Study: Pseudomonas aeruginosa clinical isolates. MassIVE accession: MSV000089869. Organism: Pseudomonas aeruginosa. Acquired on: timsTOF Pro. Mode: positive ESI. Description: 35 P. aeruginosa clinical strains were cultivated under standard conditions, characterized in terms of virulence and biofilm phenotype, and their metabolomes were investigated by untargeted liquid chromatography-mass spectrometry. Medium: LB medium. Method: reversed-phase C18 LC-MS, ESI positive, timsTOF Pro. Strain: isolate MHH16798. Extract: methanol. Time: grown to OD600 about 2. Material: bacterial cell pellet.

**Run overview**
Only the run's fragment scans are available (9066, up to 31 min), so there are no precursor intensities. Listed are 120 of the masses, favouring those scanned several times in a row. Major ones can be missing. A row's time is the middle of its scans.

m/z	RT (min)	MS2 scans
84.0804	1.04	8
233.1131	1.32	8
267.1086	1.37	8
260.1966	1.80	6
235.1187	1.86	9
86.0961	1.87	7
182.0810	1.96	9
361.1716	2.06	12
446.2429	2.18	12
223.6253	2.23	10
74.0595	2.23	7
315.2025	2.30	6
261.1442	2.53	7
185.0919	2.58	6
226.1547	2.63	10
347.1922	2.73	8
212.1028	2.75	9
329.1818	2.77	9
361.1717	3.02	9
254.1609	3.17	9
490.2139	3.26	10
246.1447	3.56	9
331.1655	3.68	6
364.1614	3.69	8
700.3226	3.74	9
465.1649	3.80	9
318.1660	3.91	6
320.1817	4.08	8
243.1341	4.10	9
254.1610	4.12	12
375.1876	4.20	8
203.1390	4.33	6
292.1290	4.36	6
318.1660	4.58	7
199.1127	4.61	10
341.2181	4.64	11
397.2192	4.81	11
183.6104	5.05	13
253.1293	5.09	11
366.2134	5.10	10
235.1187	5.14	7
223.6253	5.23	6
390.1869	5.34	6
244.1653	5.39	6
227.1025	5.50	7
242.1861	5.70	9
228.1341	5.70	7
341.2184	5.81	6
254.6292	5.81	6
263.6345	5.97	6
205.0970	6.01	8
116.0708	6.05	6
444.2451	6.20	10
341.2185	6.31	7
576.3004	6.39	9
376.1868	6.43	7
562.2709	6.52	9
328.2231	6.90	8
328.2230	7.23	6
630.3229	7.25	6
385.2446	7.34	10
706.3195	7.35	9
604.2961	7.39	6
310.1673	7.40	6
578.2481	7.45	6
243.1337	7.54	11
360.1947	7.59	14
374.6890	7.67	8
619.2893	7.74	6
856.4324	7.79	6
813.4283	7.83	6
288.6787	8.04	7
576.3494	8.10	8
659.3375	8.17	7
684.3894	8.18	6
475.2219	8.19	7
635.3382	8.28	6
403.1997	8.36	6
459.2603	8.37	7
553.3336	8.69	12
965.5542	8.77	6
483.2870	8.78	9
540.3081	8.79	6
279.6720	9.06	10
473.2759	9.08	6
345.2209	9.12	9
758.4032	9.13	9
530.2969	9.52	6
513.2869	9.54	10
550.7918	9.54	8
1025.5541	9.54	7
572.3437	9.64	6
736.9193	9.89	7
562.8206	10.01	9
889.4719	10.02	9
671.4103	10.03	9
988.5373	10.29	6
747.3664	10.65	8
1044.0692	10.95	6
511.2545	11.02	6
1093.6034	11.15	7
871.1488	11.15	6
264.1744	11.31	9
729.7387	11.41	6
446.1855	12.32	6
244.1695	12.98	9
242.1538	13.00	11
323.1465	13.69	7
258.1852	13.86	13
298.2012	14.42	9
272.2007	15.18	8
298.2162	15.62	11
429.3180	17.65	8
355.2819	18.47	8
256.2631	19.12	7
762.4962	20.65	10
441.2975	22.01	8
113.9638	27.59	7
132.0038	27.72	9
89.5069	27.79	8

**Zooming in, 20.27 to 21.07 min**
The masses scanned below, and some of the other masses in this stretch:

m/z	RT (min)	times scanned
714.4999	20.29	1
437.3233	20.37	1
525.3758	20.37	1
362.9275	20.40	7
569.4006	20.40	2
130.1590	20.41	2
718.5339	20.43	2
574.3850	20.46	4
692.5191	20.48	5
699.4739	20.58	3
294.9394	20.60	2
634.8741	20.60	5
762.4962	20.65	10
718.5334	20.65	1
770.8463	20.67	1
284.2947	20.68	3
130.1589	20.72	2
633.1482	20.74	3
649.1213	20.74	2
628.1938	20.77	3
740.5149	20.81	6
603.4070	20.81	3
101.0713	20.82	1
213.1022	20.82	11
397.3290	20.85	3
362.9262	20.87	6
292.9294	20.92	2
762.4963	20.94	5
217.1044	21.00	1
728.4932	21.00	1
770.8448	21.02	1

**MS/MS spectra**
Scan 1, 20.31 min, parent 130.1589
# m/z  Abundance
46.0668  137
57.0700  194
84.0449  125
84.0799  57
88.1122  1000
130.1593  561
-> Ion formula C8H20N+; adduct and structure open. Likely class: Organonitrogen compounds.
Annotated peaks:
  130.1593 C8H20N+ (precursor)
  88.1122 C5H14N+ (C3H6 lost)
  57.0700 C4H9+ (C4H11N lost)

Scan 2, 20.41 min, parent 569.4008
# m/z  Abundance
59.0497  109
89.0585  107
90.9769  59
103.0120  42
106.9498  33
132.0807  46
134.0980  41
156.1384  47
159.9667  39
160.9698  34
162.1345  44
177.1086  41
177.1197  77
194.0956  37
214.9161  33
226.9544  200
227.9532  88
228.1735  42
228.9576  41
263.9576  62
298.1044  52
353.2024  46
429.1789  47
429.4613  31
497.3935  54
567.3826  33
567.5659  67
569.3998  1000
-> Low-mass fragments fit 156.1384 C9H18NO+, 132.0807 C9H10N+, 59.0497 C3H7O+. No formula scored well. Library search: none.

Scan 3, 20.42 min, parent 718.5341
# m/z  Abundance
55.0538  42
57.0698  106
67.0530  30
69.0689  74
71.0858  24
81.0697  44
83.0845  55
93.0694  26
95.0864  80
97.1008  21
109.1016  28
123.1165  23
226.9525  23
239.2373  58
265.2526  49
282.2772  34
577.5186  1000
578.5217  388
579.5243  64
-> Level 3: PE 34:1 | C39H76NO8P | [M+H]+.
Annotated peaks:
  577.5186 C37H69O4+
  265.2526 C18H33O+
  239.2373 C16H31O+
  95.0864 C7H11+
  83.0845 C6H11+
  81.0697 C6H9+
  69.0689 C5H9+
  57.0698 C4H9+
  55.0538 C4H7+

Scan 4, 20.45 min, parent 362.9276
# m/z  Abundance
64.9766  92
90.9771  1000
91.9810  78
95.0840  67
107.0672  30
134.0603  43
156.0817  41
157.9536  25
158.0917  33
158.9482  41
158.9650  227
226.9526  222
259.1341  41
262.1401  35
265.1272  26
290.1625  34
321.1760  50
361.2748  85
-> Reads as salt cluster ion.

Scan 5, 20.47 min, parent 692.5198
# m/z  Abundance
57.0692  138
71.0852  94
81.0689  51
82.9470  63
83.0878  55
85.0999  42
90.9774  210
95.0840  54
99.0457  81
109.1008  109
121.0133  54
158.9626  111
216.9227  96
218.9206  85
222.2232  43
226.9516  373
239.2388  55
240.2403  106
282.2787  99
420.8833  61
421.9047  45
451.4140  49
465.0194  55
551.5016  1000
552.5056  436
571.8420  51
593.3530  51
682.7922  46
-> Lipid: PE 32:0 (C37H74NO8P, [M+H]+). Sum composition; the individual chains are not resolved.
Annotated peaks:
  551.5016 C35H67O4+
  451.4140 C29H55O3+
  282.2787 C18H36NO+
  121.0133 C3H5O5+
  109.1008 C8H13+
  71.0852 C5H11+
  57.0692 C4H9+

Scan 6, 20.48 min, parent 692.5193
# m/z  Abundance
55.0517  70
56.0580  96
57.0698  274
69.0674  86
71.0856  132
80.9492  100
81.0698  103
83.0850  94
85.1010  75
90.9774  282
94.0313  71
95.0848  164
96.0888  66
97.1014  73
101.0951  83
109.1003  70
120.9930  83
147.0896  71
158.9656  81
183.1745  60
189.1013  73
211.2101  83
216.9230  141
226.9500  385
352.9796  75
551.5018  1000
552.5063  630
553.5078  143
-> Lipid: PE 32:0 (C37H74NO8P, [M+H]+).
Annotated peaks:
  551.5018 C35H67O4+
  183.1745 C12H23O+
  109.1003 C8H13+
  97.1014 C7H13+
  95.0848 C7H11+
  85.1010 C6H13+
  83.0850 C6H11+
  81.0698 C6H9+
  71.0856 C5H11+
  57.0698 C4H9+

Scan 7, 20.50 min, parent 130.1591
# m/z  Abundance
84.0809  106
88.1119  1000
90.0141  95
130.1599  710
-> Ion formula C8H20N+; adduct and structure open.
Annotated peaks:
  130.1599 C8H20N+ (precursor)
  88.1119 C5H14N+ (C3H6 lost)

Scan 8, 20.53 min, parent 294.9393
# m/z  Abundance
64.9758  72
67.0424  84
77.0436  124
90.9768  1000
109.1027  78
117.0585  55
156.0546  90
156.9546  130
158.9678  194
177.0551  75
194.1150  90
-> Reads as salt cluster ion.

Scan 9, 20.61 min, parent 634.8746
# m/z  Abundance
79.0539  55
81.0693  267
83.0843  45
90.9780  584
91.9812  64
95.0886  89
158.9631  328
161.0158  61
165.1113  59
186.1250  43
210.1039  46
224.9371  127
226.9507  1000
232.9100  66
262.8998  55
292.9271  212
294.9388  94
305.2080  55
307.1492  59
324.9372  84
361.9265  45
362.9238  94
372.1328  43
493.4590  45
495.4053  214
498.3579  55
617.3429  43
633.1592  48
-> Reads as salt cluster ion. This scan alone may not settle the call.

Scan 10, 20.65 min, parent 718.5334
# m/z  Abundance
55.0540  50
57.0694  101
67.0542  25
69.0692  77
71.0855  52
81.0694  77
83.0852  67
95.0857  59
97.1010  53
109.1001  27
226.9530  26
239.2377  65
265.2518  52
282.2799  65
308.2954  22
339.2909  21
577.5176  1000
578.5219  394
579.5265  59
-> Low-mass fragments fit 97.1010 C7H13+, 95.0857 C7H11+, 83.0852 C6H11+, 81.0694 C6H9+, 71.0855 C5H11+, 57.0694 C4H9+, 55.0540 C4H7+. No formula scored well. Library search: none.

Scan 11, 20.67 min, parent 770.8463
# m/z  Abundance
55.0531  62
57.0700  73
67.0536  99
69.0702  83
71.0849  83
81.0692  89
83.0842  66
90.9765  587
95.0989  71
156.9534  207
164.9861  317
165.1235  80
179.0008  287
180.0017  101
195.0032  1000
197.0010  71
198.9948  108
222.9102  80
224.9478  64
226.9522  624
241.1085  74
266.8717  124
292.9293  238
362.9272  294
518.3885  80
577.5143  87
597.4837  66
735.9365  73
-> Low-mass fragments fit 165.1235 C6H17N2O3+, 69.0702 C5H9+, 67.0536 C5H7+, 57.0700 C4H9+. No formula scored well. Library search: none.

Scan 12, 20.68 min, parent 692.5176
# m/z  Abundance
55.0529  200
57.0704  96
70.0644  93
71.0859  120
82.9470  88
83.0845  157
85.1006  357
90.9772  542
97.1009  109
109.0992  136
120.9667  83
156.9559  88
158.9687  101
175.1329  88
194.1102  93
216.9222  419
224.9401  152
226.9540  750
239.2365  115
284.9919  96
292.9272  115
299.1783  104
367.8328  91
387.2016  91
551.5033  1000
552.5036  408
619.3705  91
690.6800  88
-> Low-mass fragments fit 97.1009 C7H13+, 71.0859 C5H11+, 57.0704 C4H9+. No formula scored well. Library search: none.

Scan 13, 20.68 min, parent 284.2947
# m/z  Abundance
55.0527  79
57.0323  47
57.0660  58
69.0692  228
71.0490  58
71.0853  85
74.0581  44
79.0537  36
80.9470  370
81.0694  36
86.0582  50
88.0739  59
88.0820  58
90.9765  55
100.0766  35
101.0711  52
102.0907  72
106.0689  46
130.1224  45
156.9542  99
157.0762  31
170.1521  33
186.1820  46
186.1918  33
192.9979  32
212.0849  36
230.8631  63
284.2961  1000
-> Likely formula C18H37NO ([M+H]+, ion C18H38NO+).

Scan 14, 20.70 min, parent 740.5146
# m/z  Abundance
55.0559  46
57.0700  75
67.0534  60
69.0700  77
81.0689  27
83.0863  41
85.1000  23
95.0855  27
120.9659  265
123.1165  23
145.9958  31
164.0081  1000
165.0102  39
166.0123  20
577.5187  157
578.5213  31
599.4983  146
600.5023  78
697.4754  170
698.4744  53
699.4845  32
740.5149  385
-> Mass differences fit C2H8NO4P to 599.4983. Low-mass fragments fit 69.0700 C5H9+, 57.0700 C4H9+. No formula scored well. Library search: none.

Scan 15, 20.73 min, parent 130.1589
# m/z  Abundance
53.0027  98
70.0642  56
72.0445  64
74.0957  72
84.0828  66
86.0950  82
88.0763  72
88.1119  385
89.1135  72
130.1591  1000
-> Ion formula C8H20N+; adduct and structure open. This scan alone may not settle the call.

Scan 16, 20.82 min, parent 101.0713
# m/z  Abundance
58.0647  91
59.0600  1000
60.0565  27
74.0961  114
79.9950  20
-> Likely formula C4H8N2O ([M+H]+, ion C4H9N2O+).
Annotated peaks:
  59.0600 C2H7N2+ (C2H2O lost)
  58.0647 C3H8N+ (HNCO lost)
Possible structures for C4H8N2O [M+H]+ (probability):
  N-(1-aminoethylidene)acetamide, CC(=O)N=C(C)N 20%
  N-(methyliminomethyl)acetamide, CN=CNC(C)=O 5%
  none of these 75%

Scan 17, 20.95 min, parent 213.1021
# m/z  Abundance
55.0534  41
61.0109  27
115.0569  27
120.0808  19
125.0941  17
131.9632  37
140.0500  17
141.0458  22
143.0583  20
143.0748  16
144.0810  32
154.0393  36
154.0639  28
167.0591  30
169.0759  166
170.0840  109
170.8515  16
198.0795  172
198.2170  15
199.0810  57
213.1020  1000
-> Likely formula C13H12N2O ([M+H]+, ion C13H13N2O+).
Annotated peaks:
  213.1020 C13H13N2O+ (precursor)
  198.0795 C12H10N2O+•
  170.0840 C11H10N2+•
  169.0759 C11H9N2+ (C2H4O lost)
  144.0810 C10H10N+ (C3H3NO lost)
  140.0500 C10H6N+ (C3H7NO lost)
  120.0808 C8H10N+ (C5H3NO lost)
  55.0534 C4H7+
Possible structures for C13H12N2O [M+H]+ (probability):
  Harmine, COc1ccc2c(c1)[nH]c1c(C)nccc12 29%
  6-Methoxyharman, COc1ccc2[nH]c3c(C)nccc3c2c1 12%
  none of these 59%

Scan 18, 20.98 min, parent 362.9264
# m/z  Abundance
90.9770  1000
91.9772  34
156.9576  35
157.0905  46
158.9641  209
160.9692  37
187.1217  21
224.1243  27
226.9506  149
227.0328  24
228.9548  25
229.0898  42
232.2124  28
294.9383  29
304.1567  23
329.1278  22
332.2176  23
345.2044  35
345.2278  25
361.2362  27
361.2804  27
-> Reads as salt cluster ion.

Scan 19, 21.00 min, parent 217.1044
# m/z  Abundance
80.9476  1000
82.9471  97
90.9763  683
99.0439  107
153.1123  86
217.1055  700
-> Reads as inorganic or metal-containing ion.

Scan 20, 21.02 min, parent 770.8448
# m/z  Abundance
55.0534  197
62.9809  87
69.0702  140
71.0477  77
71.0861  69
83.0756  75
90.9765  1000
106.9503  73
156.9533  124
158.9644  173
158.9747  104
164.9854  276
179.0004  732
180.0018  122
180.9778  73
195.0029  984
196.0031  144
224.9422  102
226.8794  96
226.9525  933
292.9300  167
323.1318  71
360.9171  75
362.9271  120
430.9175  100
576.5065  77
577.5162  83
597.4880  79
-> Probably not a sample metabolite as such: salt cluster ion, C8H15O23P2Na10+. This scan alone may not settle the call.

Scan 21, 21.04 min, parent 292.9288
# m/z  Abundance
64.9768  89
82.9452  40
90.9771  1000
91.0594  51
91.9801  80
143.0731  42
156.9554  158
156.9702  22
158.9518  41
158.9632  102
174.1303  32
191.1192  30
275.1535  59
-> Reads as inorganic or metal-containing ion.

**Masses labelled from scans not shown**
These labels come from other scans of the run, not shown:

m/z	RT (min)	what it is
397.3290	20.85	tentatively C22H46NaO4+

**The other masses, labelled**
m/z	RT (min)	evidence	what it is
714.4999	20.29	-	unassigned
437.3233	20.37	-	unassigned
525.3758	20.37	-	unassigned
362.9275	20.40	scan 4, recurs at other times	probably a salt cluster ion (perhaps background, or a peak's tail)
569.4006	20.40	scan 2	unassigned
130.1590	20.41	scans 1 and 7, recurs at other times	C8H20N+ (perhaps background, or a peak's tail)
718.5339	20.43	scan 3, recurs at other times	PE 34:1, C39H76NO8P [M+H]+ (perhaps background, or a peak's tail)
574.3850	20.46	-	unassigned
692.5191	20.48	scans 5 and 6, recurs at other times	PE 32:0, C37H74NO8P [M+H]+ (perhaps background, or a peak's tail)
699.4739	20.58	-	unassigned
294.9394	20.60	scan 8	probably a salt cluster ion
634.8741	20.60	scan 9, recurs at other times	probably a salt cluster ion (perhaps background, or a peak's tail)
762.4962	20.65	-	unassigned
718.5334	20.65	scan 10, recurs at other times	unassigned (perhaps background, or a peak's tail)
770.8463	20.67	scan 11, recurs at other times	unassigned (perhaps background, or a peak's tail)
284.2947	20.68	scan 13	probably C18H37NO [M+H]+
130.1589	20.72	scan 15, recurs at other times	probably C8H20N+ (perhaps background, or a peak's tail)
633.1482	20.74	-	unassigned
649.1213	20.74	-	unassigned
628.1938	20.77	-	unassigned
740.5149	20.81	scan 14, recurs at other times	unassigned (perhaps background, or a peak's tail)
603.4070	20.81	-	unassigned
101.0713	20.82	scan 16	probably C4H8N2O [M+H]+
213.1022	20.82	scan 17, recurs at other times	probably C13H12N2O [M+H]+ (perhaps background, or a peak's tail)
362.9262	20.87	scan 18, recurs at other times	probably a salt cluster ion (perhaps background, or a peak's tail)
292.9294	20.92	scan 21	probably an inorganic or metal-containing ion
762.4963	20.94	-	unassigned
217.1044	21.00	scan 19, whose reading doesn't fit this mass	unassigned
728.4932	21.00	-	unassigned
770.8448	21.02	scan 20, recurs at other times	probably a salt cluster ion (perhaps background, or a peak's tail)